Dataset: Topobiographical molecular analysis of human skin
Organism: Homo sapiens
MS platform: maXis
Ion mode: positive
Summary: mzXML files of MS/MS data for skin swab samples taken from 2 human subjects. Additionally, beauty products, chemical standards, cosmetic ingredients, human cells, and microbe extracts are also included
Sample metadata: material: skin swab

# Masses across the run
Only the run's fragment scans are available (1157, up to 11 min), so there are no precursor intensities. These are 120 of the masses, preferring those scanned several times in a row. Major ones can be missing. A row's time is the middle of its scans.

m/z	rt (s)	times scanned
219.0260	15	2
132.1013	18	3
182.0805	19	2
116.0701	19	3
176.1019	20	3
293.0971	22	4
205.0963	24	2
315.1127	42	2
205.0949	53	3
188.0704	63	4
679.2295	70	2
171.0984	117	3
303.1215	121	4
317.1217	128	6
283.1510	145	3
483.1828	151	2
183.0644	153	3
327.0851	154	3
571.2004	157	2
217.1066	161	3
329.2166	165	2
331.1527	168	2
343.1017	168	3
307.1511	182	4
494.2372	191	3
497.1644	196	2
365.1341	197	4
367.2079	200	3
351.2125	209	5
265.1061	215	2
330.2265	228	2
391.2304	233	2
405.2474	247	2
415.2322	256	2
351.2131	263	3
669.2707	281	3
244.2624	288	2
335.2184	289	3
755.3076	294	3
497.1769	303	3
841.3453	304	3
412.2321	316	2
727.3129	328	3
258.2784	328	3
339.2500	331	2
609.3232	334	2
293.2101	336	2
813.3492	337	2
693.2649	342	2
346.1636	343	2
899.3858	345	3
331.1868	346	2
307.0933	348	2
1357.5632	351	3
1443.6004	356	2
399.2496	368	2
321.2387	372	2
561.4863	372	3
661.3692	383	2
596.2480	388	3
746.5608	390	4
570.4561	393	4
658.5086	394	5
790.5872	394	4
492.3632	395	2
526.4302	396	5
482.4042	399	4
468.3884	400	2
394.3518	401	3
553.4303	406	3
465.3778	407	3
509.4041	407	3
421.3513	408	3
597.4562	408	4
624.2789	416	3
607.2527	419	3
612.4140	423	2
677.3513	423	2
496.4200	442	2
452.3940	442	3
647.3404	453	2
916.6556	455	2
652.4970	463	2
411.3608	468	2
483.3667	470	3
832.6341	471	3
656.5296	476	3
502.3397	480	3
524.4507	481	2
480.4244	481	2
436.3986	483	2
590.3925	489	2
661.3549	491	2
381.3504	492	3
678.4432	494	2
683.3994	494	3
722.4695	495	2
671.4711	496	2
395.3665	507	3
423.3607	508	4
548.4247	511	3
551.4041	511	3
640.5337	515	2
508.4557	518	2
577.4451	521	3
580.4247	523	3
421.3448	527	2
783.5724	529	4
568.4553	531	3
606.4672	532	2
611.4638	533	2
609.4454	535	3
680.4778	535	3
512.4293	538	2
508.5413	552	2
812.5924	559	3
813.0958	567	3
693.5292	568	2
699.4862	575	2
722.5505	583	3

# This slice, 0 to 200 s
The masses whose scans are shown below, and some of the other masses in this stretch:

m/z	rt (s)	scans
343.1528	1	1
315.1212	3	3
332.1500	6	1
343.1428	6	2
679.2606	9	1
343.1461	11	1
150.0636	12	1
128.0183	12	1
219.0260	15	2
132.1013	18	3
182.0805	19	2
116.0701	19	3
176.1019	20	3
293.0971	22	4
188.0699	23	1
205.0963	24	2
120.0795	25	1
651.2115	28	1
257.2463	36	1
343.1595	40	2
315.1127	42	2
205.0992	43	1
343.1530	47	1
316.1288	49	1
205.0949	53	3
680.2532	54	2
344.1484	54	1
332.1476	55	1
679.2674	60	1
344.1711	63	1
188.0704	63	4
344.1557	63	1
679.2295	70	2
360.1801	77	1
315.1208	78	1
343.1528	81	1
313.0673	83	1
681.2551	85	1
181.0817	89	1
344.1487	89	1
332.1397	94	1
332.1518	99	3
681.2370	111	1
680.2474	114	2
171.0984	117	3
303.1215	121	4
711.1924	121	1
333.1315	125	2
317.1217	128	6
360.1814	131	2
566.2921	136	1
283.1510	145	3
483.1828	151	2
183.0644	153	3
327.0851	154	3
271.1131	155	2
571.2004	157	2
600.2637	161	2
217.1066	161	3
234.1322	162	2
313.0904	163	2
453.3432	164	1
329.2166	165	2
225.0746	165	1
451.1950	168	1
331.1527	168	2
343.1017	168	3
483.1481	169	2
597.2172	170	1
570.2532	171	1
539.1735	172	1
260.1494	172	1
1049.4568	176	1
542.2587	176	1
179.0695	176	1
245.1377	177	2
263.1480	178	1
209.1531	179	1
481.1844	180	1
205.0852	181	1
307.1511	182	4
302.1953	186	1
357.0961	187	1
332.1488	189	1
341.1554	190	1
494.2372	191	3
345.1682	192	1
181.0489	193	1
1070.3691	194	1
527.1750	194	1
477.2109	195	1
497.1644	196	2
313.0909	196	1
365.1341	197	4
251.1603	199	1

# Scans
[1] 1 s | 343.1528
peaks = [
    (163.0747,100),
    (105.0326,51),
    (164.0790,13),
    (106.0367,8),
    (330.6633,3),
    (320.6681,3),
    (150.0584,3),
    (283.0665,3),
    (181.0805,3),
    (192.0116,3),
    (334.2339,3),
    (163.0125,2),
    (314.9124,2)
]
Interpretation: Ion formula probably C20H23O5+. This ion alone may not settle the call. Estimated probability 0.52.
Fragment ions: 163.0747: C10H11O2+; 105.0326: C7H5O+

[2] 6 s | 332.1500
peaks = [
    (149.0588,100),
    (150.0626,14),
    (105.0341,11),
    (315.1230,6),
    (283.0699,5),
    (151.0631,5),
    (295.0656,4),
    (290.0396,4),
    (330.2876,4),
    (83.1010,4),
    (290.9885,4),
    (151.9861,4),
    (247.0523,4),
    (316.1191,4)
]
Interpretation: Likely Diethylene glycol dibenzoate, O=C(OCCOCCOC(=O)c1ccccc1)c1ccccc1 (C18H18O5, [M+NH4]+). A better scan would help confirm this. Estimated probability 0.71.
Structure candidates for C18H18O5 [M+NH4]+, most likely first: Diethylene glycol dibenzoate, O=C(OCCOCCOC(=O)c1ccccc1)c1ccccc1, p=71%; something else, p=29%
Fragment ions: 315.1230: C18H19O5+; 149.0588: C9H9O2+; 105.0341: C7H5O+ benzoyl

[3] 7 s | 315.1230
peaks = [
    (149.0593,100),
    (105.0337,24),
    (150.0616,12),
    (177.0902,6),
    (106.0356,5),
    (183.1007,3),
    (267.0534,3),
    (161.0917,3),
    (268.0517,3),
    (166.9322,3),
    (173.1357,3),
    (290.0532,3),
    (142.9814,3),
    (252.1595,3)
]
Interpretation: Likely Diethylene glycol dibenzoate, O=C(OCCOCCOC(=O)c1ccccc1)c1ccccc1 (C18H18O5, [M+H]+). Estimated probability 0.86.
Structure candidates for C18H18O5 [M+H]+, most likely first: Diethylene glycol dibenzoate, O=C(OCCOCCOC(=O)c1ccccc1)c1ccccc1, p=86%; something else, p=14%
Fragment ions: 177.0902: C11H13O2+; 149.0593: C9H9O2+; 105.0337: C7H5O+ benzoyl

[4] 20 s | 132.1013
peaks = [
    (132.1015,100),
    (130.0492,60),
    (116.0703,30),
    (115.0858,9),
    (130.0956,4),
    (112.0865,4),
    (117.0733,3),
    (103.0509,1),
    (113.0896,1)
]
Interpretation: Ion formula C6H14NO2+; adduct and structure open. A better scan would help confirm this.

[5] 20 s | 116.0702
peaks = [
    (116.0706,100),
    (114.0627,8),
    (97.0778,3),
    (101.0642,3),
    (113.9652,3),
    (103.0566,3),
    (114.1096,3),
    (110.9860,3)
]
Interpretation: Ion formula probably C5H10NO2+.

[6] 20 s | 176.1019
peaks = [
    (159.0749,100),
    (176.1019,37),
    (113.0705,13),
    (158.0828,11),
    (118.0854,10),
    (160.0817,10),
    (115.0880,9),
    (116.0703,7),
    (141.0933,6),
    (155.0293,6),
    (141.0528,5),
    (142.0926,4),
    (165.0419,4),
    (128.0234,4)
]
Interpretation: Ion formula probably C6H14N3O3+. A better scan would help confirm this. Estimated probability 0.68.
Structure candidates for C6H13N3O3 [M+H]+, most likely first: Citrulline, NC(=O)NCCCC(N)C(=O)O, p=20%; something else, p=80%
Fragment ions: 176.1019: C6H14N3O3+ precursor; 159.0749: C6H11N2O3+; 118.0854: C5H12NO2+; 116.0703: C5H10NO2+; 113.0705: C5H9N2O+

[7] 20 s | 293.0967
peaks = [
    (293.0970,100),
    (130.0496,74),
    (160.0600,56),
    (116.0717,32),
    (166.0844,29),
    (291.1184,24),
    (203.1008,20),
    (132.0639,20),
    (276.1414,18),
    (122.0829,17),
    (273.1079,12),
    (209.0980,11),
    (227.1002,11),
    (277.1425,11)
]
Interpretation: [M+H]+ of C10H16N2O8; probably EDTA, O=C(O)CN(CCN(CC(=O)O)CC(=O)O)CC(=O)O or a near isomer. A better scan would help confirm this. Estimated probability 0.73.
Structure candidates for C10H16N2O8 [M+H]+, most likely first: EDTA, O=C(O)CN(CCN(CC(=O)O)CC(=O)O)CC(=O)O, p=40%; something else, p=60%
Fragment ions: 293.0970: C10H17N2O8+ precursor; 203.1008: C8H15N2O4+; 166.0844: C9H12NO2+; 160.0600: C6H10NO4+; 132.0639: C5H10NO3+; 130.0496: C5H8NO3+; 116.0717: C5H10NO2+

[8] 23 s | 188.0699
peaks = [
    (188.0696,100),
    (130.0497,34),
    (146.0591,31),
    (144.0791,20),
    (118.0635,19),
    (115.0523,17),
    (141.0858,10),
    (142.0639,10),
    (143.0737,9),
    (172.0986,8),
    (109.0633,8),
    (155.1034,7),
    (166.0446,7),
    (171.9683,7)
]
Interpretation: Ion formula probably C11H10NO2+.

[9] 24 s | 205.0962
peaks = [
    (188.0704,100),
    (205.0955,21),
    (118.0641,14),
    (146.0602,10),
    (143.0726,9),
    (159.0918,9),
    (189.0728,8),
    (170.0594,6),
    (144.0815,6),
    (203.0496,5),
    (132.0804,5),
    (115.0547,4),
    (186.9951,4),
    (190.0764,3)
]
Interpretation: [M+H]+ of C11H12N2O2; probably Tryptophan, NC(Cc1c[nH]c2ccccc12)C(=O)O or a near isomer. Estimated probability 0.86. Likely class: Indoles and derivatives.
Structure candidates for C11H12N2O2 [M+H]+, most likely first: Tryptophan, NC(Cc1c[nH]c2ccccc12)C(=O)O, p=43%; something else, p=57%
Fragment ions: 205.0955: C11H13N2O2+ precursor; 188.0704: C11H10NO2+; 170.0594: C11H8NO+; 159.0918: C10H11N2+; 146.0602: C9H8NO+; 144.0815: C10H10N+; 132.0804: C9H10N+; 118.0641: C8H8N+; 115.0547: C9H7+

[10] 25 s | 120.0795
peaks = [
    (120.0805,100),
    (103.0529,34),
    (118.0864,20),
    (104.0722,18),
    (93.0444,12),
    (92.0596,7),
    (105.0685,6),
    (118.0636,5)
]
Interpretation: Ion formula C8H10N+; adduct and structure open.

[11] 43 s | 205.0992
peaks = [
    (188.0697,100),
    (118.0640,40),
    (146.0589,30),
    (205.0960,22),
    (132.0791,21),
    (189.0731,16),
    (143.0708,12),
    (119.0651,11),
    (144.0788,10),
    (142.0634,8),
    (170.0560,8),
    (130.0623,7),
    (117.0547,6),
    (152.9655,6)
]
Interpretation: Likely formula C11H12N2O2 ([M+H]+, ion C11H13N2O2+). Estimated probability 0.86.
Structure candidates for C11H12N2O2 [M+H]+, most likely first: Tryptophan, NC(Cc1c[nH]c2ccccc12)C(=O)O, p=26%; 2-(1H-indol-3-ylmethylamino)acetic acid, O=C(O)CNCc1c[nH]c2ccccc12, p=3%; something else, p=71%
Fragment ions: 205.0960: C11H13N2O2+ precursor; 188.0697: C11H10NO2+; 146.0589: C9H8NO+; 144.0788: C10H10N+; 142.0634: C10H8N+; 132.0791: C9H10N+; 118.0640: C8H8N+

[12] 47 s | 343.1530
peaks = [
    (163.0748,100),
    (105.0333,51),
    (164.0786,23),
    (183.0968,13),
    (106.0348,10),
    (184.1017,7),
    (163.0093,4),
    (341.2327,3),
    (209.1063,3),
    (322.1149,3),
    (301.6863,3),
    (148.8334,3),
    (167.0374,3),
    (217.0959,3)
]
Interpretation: Tentatively Di(propylene glycol) dibenzoate, CC(COCC(C)OC(=O)c1ccccc1)OC(=O)c1ccccc1 (C20H22O5, [M+H]+). A better scan would help confirm this. Estimated probability 0.52.
Structure candidates for C20H22O5 [M+H]+, most likely first: Di(propylene glycol) dibenzoate, CC(COCC(C)OC(=O)c1ccccc1)OC(=O)c1ccccc1, p=52%; 2-(2-benzoyloxypropoxy)propyl benzoate, CC(COC(=O)c1ccccc1)OCC(C)OC(=O)c1ccccc1, p=16%; 3-(3-benzoyloxypropoxy)propyl benzoate, O=C(OCCCOCCCOC(=O)c1ccccc1)c1ccccc1, p=5%; 2-(1-benzoyloxypropan-2-yloxy)propyl benzoate, CC(COC(=O)c1ccccc1)OC(C)COC(=O)c1ccccc1, p=5%; something else, p=22%
Fragment ions: 163.0748: C10H11O2+; 105.0333: C7H5O+

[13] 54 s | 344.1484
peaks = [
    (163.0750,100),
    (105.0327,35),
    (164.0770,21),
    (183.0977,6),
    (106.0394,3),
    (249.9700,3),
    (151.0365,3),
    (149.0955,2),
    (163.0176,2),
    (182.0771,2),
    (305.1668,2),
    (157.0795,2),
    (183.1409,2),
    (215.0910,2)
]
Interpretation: Ion formula probably C19H22NO5+. A better scan would help confirm this. Estimated probability 0.75.
Fragment ions: 163.0750: C10H11O2+; 105.0327: C7H5O+

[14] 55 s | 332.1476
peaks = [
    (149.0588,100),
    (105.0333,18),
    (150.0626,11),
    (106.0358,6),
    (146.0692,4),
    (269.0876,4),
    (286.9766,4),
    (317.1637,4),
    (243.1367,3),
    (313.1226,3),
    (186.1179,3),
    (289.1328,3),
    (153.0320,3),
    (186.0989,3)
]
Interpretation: Tentatively Diethylene glycol dibenzoate, O=C(OCCOCCOC(=O)c1ccccc1)c1ccccc1 or a related isomer (C18H18O5, [M+NH4]+). Estimated probability 0.55.
Structure candidates for C18H18O5 [M+NH4]+, most likely first: Diethylene glycol dibenzoate, O=C(OCCOCCOC(=O)c1ccccc1)c1ccccc1, p=45%; something else, p=55%
Fragment ions: 149.0588: C9H9O2+; 105.0333: C7H5O+

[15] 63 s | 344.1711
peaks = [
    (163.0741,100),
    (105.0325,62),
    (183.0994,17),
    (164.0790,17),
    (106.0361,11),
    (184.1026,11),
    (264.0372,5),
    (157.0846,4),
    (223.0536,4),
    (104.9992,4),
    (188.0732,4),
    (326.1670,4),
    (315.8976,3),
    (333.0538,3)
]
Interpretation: Ion formula probably C16H26NO7+. Estimated probability 0.81.
Fragment ions: 183.0994: C10H15O3+; 163.0741: C10H11O2+; 105.0325: C7H5O+

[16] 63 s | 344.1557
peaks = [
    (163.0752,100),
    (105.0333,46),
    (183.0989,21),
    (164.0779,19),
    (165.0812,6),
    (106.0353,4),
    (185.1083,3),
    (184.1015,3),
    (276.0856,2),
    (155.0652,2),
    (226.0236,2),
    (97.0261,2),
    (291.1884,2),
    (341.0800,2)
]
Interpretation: Ion formula probably C20H23O5+. What was isolated is the M+1 isotope of that ion. Estimated probability 0.65.

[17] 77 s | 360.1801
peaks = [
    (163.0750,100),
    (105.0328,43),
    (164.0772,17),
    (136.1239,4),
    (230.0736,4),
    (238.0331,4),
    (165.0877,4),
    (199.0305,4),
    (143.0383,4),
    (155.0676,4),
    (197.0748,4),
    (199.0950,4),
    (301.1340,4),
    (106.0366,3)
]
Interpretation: [M+NH4]+ of C20H22O5; probably Di(propylene glycol) dibenzoate, CC(COCC(C)OC(=O)c1ccccc1)OC(=O)c1ccccc1 or a near isomer. Estimated probability 0.80. Likely class: Benzene and substituted derivatives.
Structure candidates for C20H22O5 [M+NH4]+, most likely first: Di(propylene glycol) dibenzoate, CC(COCC(C)OC(=O)c1ccccc1)OC(=O)c1ccccc1, p=30%; 2-(2-benzoyloxypropoxy)propyl benzoate, CC(COC(=O)c1ccccc1)OCC(C)OC(=O)c1ccccc1, p=14%; 2-(1-benzoyloxypropan-2-yloxy)propyl benzoate, CC(COC(=O)c1ccccc1)OC(C)COC(=O)c1ccccc1, p=6%; 3-(3-benzoyloxypropoxy)propyl benzoate, O=C(OCCCOCCCOC(=O)c1ccccc1)c1ccccc1, p=4%; something else, p=46%
Fragment ions: 163.0750: C10H11O2+; 105.0328: C7H5O+

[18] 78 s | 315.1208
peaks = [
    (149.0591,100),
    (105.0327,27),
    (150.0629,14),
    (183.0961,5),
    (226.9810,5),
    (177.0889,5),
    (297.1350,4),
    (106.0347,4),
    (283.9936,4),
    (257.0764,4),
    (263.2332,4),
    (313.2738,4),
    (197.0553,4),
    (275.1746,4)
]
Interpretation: Likely Diethylene glycol dibenzoate, O=C(OCCOCCOC(=O)c1ccccc1)c1ccccc1 (C18H18O5, [M+H]+). A better scan would help confirm this. Estimated probability 0.81.
Structure candidates for C18H18O5 [M+H]+, most likely first: Diethylene glycol dibenzoate, O=C(OCCOCCOC(=O)c1ccccc1)c1ccccc1, p=81%; something else, p=19%
Fragment ions: 177.0889: C11H13O2+; 149.0591: C9H9O2+; 105.0327: C7H5O+ benzoyl

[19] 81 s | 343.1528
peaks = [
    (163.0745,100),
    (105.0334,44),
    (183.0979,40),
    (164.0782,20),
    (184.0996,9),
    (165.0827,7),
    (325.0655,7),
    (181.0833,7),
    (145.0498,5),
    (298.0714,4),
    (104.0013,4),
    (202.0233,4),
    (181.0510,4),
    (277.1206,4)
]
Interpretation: Tentatively Di(propylene glycol) dibenzoate, CC(COCC(C)OC(=O)c1ccccc1)OC(=O)c1ccccc1 or a related isomer (C20H22O5, [M+H]+). Estimated probability 0.60.
Structure candidates for C20H22O5 [M+H]+, most likely first: Di(propylene glycol) dibenzoate, CC(COCC(C)OC(=O)c1ccccc1)OC(=O)c1ccccc1, p=30%; 2-(2-benzoyloxypropoxy)propyl benzoate, CC(COC(=O)c1ccccc1)OCC(C)OC(=O)c1ccccc1, p=20%; 3-(3-benzoyloxypropoxy)propyl benzoate, O=C(OCCCOCCCOC(=O)c1ccccc1)c1ccccc1, p=10%; 3-(2-benzoyloxypropoxy)propyl benzoate, CC(COCCCOC(=O)c1ccccc1)OC(=O)c1ccccc1, p=4%; something else, p=36%
Fragment ions: 181.0833: C10H13O3+; 163.0745: C10H11O2+; 145.0498: C6H9O4+; 105.0334: C7H5O+

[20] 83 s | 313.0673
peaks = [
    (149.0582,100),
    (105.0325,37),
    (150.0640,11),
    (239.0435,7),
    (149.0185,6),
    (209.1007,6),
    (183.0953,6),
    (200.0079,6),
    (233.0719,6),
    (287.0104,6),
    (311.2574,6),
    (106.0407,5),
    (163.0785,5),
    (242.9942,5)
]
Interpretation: Ion formula probably C15H14NaO6+. This ion alone may not settle the call. Estimated probability 0.75.
Fragment ions: 149.0185: C6H6NaO3+; 105.0325: C7H5O+

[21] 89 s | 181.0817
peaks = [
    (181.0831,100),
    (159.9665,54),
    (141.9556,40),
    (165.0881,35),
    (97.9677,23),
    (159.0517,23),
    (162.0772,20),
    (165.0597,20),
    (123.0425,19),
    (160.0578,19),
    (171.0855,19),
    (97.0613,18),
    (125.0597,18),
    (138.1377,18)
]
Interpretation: Ion formula probably C8H14NaO3+. This ion alone may not settle the call. Much of the strong signal is not assigned to this ion.

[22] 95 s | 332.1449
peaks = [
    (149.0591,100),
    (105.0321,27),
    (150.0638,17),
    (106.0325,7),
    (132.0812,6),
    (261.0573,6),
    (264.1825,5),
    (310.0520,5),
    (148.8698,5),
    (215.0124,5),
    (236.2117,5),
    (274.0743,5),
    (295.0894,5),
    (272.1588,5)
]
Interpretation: Tentatively Diethylene glycol dibenzoate, O=C(OCCOCCOC(=O)c1ccccc1)c1ccccc1 or a related isomer (C18H18O5, [M+NH4]+). Estimated probability 0.54.
Structure candidates for C18H18O5 [M+NH4]+, most likely first: Diethylene glycol dibenzoate, O=C(OCCOCCOC(=O)c1ccccc1)c1ccccc1, p=45%; something else, p=55%
Fragment ions: 149.0591: C9H9O2+; 105.0321: C7H5O+

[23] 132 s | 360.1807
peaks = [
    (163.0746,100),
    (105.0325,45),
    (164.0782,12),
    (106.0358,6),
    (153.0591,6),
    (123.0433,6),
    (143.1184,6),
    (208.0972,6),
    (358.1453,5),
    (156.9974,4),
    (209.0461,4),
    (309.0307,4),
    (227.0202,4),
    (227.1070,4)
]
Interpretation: Ion formula C20H26NO5+; adduct and structure open. Estimated probability 0.97.
Fragment ions: 208.0972: C11H14NO3+; 163.0746: C10H11O2+; 123.0433: C7H7O2+; 105.0325: C7H5O+

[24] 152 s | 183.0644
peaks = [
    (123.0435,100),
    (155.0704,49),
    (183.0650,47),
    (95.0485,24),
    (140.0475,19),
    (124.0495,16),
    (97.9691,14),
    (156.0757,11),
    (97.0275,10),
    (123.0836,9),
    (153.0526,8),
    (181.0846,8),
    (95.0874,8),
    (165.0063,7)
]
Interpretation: Ion formula C9H11O4+; adduct and structure open. Estimated probability 0.99.
Structure candidates for C9H10O4 [M+H]+, most likely first: Syringaldehyde, COc1cc(C=O)cc(OC)c1O, p=26%; 2-hydroxy-4,6-dimethoxybenzaldehyde, COc1cc(O)c(C=O)c(OC)c1, p=4%; something else, p=70%
Fragment ions: 183.0650: C9H11O4+ precursor; 155.0704: C8H11O3+; 153.0526: C8H9O3+; 123.0435: C7H7O2+; 97.0275: C5H5O2+; 95.0485: C6H7O+

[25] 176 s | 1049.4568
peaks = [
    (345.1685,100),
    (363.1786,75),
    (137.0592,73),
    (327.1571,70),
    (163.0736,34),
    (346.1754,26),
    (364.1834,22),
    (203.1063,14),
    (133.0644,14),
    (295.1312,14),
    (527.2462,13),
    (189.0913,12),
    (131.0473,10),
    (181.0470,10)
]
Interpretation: Ion formula C52H73O22+; adduct and structure open. Estimated probability 0.97. Likely class: Lignan glycosides.
Fragment ions: 363.1786: C20H27O6+; 345.1685: C20H25O5+; 327.1571: C20H23O4+; 295.1312: C19H19O3+; 203.1063: C13H15O2+; 189.0913: C12H13O2+; 181.0470: C9H9O4+; 163.0736: C10H11O2+; 137.0592: C8H9O2+; 133.0644: C9H9O+; 131.0473: C9H7O+

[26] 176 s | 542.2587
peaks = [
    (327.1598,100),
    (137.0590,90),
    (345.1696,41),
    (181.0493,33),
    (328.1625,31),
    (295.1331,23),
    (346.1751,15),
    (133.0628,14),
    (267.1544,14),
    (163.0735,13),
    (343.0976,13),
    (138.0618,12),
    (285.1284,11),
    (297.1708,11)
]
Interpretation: Tentatively Secoisolariciresinol monoglucoside, COc1cc(CC(CO)C(COC2OC(CO)C(O)C(O)C2O)Cc2ccc(O)c(OC)c2)ccc1O or a related isomer (C26H36O11, [M+NH4]+). Estimated probability 0.51. Likely class: Lignan glycosides.
Structure candidates for C26H36O11 [M+NH4]+, most likely first: Secoisolariciresinol monoglucoside, COc1cc(CC(CO)C(COC2OC(CO)C(O)C(O)C2O)Cc2ccc(O)c(OC)c2)ccc1O, p=20%; something else, p=80%
Fragment ions: 343.0976: C15H19O9+; 327.1598: C13H27O9+; 295.1331: C19H19O3+; 181.0493: C9H9O4+; 163.0735: C10H11O2+; 137.0590: C8H9O2+; 133.0628: C9H9O+

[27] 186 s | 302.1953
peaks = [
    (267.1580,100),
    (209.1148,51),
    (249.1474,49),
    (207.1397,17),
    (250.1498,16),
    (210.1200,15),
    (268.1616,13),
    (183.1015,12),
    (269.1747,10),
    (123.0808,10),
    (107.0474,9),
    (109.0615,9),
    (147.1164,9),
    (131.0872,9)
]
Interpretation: Likely formula C15H24O5 ([M+NH4]+, ion C15H28NO5+). Estimated probability 0.91.
Fragment ions: 267.1580: C15H23O4+; 249.1474: C15H21O3+; 209.1148: C12H17O3+; 183.1015: C10H15O3+; 147.1164: C11H15+; 123.0808: C8H11O+; 107.0474: C7H7O+

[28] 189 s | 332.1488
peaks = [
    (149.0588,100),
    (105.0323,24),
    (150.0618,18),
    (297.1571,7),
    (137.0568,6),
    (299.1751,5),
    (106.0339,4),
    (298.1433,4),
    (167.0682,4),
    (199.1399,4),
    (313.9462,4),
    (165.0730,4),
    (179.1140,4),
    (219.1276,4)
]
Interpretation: Ion formula probably C18H22NO5+. Estimated probability 0.58.
Fragment ions: 149.0588: C9H9O2+; 105.0323: C7H5O+

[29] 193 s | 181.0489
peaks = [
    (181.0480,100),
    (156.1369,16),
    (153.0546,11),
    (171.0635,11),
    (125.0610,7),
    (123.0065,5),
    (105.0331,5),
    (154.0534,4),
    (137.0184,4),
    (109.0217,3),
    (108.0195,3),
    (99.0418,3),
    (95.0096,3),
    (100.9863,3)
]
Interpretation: Ion formula probably C9H9O4+. May be an in-source fragment.

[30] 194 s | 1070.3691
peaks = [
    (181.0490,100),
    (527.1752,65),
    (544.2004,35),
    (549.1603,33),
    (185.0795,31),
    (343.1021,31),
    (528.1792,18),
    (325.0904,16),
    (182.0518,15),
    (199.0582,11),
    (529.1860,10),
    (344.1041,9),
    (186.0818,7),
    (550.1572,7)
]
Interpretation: Ion formula probably C48H64NO26+. This ion alone may not settle the call. Estimated probability 0.80.
Fragment ions: 343.1021: C15H19O9+; 325.0904: C15H17O8+; 199.0582: C9H11O5+; 185.0795: C9H13O4+; 181.0490: C9H9O4+

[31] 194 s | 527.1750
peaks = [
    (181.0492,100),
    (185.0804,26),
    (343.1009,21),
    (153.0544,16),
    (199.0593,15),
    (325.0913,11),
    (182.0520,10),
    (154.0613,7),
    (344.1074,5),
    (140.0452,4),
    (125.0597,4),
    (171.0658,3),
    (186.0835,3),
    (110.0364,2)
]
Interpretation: Tentatively COc1cc(C(=O)OCC2OC(Oc3cc(OC)c(OC)c(OC)c3)C(O)C(O)C2O)cc(OC)c1O or a related isomer (C24H30O13, [M+H]+). Estimated probability 0.53. Likely class: Tannins.
Structure candidates for C24H30O13 [M+H]+, most likely first: COc1cc(C(=O)OCC2OC(Oc3cc(OC)c(OC)c(OC)c3)C(O)C(O)C2O)cc(OC)c1O, p=12%; COc1cc(OC)c(OC2OC(COC(=O)c3cc(OC)c(O)c(OC)c3)C(O)C(O)C2O)c(OC)c1 (in silico), p=4%; something else, p=84%
Fragment ions: 343.1009: C15H19O9+; 325.0913: C15H17O8+; 199.0593: C9H11O5+; 185.0804: C9H13O4+; 181.0492: C9H9O4+; 153.0544: C8H9O3+

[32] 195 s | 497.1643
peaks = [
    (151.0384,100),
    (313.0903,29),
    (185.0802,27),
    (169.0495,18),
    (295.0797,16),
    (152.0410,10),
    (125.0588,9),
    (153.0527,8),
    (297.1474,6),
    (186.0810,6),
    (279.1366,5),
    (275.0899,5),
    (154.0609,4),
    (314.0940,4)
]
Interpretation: Tentatively COc1cc(C(=O)OCC2OC(Oc3cc(OC)c(OC)c(OC)c3)C(O)C(O)C2O)ccc1O or a related isomer (C23H28O12, [M+H]+). Estimated probability 0.51. Likely class: Tannins.
Fragment ions: 313.0903: C14H17O8+; 297.1474: C19H21O3+; 295.0797: C14H15O7+; 279.1366: C19H19O2+; 275.0899: C15H15O5+; 185.0802: C9H13O4+; 169.0495: C8H9O4+; 153.0527: C8H9O3+; 151.0384: C8H7O3+; 125.0588: C7H9O2+

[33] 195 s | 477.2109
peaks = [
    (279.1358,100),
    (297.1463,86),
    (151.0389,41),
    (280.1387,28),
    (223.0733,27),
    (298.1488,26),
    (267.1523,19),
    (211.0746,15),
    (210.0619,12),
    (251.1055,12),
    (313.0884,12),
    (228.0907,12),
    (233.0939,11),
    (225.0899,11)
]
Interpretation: Ion formula probably C25H33O9+. Estimated probability 0.61.
Fragment ions: 313.0884: C14H17O8+; 297.1463: C19H21O3+; 279.1358: C19H19O2+; 251.1055: C17H15O2+; 233.0939: C17H13O+; 225.0899: C15H13O2+; 223.0733: C15H11O2+; 211.0746: C14H11O2+; 151.0389: C8H7O3+

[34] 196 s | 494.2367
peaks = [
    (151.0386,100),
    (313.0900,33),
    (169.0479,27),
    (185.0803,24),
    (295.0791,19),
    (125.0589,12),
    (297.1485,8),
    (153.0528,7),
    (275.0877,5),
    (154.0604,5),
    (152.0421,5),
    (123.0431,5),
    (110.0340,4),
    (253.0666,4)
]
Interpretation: Tentatively O=C(CCc1ccc(O)cc1)CC(CCc1ccc(O)cc1)OC1OC(CO)C(O)C(O)C1O or a related isomer (C25H32O9, [M+NH4]+). A better scan would help confirm this. Estimated probability 0.68.
Structure candidates for C25H32O9 [M+NH4]+, most likely first: O=C(CCc1ccc(O)cc1)CC(CCc1ccc(O)cc1)OC1OC(CO)C(O)C(O)C1O, p=38%; O=C(CCc1ccc(O)cc1)CC(CCc1ccc(O)cc1)OCC1OC(O)C(O)C(O)C1O, p=4%; something else, p=58%
Fragment ions: 313.0900: C14H17O8+; 297.1485: C19H21O3+; 295.0791: C14H15O7+; 275.0877: C15H15O5+; 185.0803: C9H13O4+; 169.0479: C8H9O4+; 153.0528: C8H9O3+; 151.0386: C8H7O3+; 125.0589: C7H9O2+; 123.0431: C7H7O2+

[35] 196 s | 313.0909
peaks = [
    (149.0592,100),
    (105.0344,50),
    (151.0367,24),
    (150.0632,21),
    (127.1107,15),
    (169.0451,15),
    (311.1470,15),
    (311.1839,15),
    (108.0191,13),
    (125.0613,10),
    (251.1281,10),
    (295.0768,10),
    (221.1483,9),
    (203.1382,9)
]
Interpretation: Ion formula probably C14H17O8+. This spectrum alone may not be enough to confirm it. Estimated probability 0.66.
Fragment ions: 295.0768: C14H15O7+; 151.0367: C8H7O3+; 149.0592: C9H9O2+; 105.0344: C7H5O+

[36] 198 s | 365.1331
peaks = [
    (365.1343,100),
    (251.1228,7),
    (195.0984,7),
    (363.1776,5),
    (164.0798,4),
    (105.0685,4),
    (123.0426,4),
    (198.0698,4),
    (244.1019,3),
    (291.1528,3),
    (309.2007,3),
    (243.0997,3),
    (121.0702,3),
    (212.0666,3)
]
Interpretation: Ion formula probably C20H22NaO5+. This ion alone may not settle the call.

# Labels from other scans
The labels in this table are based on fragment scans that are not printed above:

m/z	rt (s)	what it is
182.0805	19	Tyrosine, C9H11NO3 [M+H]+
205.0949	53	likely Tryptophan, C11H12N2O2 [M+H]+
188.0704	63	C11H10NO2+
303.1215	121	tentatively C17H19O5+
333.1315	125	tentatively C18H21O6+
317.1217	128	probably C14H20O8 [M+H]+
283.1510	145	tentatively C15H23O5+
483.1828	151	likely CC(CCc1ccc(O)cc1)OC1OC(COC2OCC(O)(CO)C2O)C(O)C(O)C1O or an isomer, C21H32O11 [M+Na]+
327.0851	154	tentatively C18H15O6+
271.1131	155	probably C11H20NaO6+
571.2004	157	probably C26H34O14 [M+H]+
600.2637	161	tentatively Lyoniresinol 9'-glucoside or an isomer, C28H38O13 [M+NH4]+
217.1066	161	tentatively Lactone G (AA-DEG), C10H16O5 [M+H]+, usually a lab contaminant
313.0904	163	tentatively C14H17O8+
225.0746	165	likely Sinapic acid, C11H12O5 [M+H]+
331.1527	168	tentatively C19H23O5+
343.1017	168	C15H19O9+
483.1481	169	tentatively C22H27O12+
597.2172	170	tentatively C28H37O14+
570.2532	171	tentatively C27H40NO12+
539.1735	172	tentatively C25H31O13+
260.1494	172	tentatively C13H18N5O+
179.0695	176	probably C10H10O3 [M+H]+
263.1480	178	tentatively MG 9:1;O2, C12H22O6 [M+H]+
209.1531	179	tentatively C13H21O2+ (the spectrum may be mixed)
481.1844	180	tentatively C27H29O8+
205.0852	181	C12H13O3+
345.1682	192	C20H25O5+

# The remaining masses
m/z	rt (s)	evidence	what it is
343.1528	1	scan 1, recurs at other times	tentatively C20H23O5+ (perhaps background, or a peak's tail)
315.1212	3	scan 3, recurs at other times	likely Diethylene glycol dibenzoate, C18H18O5 [M+H]+, usually a lab contaminant (perhaps background, or a peak's tail)
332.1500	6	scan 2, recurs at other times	likely Diethylene glycol dibenzoate, C18H18O5 [M+NH4]+, usually a lab contaminant (perhaps background, or a peak's tail)
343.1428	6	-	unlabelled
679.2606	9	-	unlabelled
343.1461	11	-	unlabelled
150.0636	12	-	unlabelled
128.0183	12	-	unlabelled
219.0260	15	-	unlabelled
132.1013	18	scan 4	probably C6H14NO2+
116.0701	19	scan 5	tentatively C5H10NO2+
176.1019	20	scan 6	tentatively C6H14N3O3+
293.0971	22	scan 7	likely EDTA or an isomer, C10H16N2O8 [M+H]+, usually a lab contaminant
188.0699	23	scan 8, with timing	probably [M+H-NH3]+ of the molecule that gives 205.0963 (likely Tryptophan or an isomer)
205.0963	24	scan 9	likely Tryptophan or an isomer, C11H12N2O2 [M+H]+
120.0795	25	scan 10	probably C8H10N+
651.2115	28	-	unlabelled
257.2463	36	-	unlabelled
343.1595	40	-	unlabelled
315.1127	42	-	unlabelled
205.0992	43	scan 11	probably C11H12N2O2 [M+H]+
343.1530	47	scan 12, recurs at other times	tentatively Di(propylene glycol) dibenzoate, C20H22O5 [M+H]+, usually a lab contaminant (perhaps background, or a peak's tail)
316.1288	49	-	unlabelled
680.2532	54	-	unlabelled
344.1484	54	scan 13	tentatively C19H22NO5+
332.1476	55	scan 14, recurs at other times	tentatively Diethylene glycol dibenzoate or an isomer, C18H18O5 [M+NH4]+, usually a lab contaminant (perhaps background, or a peak's tail)
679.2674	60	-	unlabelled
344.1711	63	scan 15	tentatively C16H26NO7+
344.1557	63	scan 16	perhaps an isotope peak of C20H23O5+
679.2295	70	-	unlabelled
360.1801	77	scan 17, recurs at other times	likely Di(propylene glycol) dibenzoate or an isomer, C20H22O5 [M+NH4]+, usually a lab contaminant (perhaps background, or a peak's tail)
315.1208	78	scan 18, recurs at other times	likely Diethylene glycol dibenzoate, C18H18O5 [M+H]+, usually a lab contaminant (perhaps background, or a peak's tail)
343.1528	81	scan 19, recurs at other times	tentatively Di(propylene glycol) dibenzoate or an isomer, C20H22O5 [M+H]+, usually a lab contaminant (perhaps background, or a peak's tail)
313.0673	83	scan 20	tentatively C15H14NaO6+
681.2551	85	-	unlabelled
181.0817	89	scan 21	tentatively C8H14NaO3+ (the spectrum may be mixed)
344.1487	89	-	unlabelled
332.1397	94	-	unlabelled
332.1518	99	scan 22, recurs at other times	tentatively Diethylene glycol dibenzoate or an isomer, C18H18O5 [M+NH4]+, usually a lab contaminant (perhaps background, or a peak's tail)
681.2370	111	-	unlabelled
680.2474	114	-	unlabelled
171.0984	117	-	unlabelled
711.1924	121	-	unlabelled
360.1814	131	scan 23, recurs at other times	C20H26NO5+ (perhaps background, or a peak's tail)
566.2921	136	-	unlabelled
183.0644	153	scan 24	C9H11O4+
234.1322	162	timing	probably [M+NH4]+ of the molecule that gives 217.1066 (tentatively Lactone G (AA-DEG)), usually a lab contaminant
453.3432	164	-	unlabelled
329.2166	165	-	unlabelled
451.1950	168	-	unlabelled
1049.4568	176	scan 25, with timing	probably [2M+H]+ of the molecule that gives 542.2587 (tentatively Secoisolariciresinol monoglucoside or an isomer)
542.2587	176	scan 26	tentatively Secoisolariciresinol monoglucoside or an isomer, C26H36O11 [M+NH4]+
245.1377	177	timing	probably [M+H-H2O]+ of the molecule that gives 263.1480 (tentatively MG 9:1;O2)
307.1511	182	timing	probably [M+Na]+ of the molecule that gives 302.1953 (C15H24O5)
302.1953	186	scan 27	probably C15H24O5 [M+NH4]+
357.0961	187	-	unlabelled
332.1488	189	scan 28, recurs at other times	tentatively C18H22NO5+ (perhaps background, or a peak's tail)
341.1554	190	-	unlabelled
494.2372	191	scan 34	tentatively O=C(CCc1ccc(O)cc1)CC(CCc1ccc(O)cc1)OC1OC(CO)C(O)C(O)C1O or an isomer, C25H32O9 [M+NH4]+
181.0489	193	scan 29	tentatively C9H9O4+
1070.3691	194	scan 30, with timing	probably [2M+NH4]+ of the molecule that gives 527.1750 (C24H30O13)
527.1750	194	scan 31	tentatively COc1cc(C(=O)OCC2OC(Oc3cc(OC)c(OC)c(OC)c3)C(O)C(O)C2O)cc(OC)c1O or an isomer, C24H30O13 [M+H]+
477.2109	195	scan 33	tentatively C25H33O9+
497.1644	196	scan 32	tentatively COc1cc(C(=O)OCC2OC(Oc3cc(OC)c(OC)c(OC)c3)C(O)C(O)C2O)ccc1O or an isomer, C23H28O12 [M+H]+
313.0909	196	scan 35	tentatively C14H17O8+
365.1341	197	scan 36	tentatively C20H22NaO5+
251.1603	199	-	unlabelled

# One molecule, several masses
- At 24 s, 2 masses probably come from one molecule, likely Tryptophan or an isomer (C11H12N2O2): 205.0963 [M+H]+ and 188.0699 [M+H-NH3]+.
- At 161 s, 2 masses probably come from one molecule, tentatively Lactone G (AA-DEG) (C10H16O5), usually a lab contaminant: 217.1066 [M+H]+ and 234.1322 [M+NH4]+.
- At 176 s, 2 masses probably come from one molecule, tentatively Secoisolariciresinol monoglucoside or an isomer (C26H36O11): 542.2587 [M+NH4]+ and 1049.4568 [2M+H]+.
- At 178 s, 2 masses probably come from one molecule, tentatively MG 9:1;O2 (C12H22O6): 263.1480 [M+H]+ and 245.1377 [M+H-H2O]+.
- At 186 s, 2 masses probably come from one molecule, C15H24O5: 302.1953 [M+NH4]+ and 307.1511 [M+Na]+.
- At 194 s, 2 masses probably come from one molecule, tentatively COc1cc(C(=O)OCC2OC(Oc3cc(OC)c(OC)c(OC)c3)C(O)C(O)C2O)cc(OC)c1O or an isomer (C24H30O13): 527.1750 [M+H]+ and 1070.3691 [2M+NH4]+.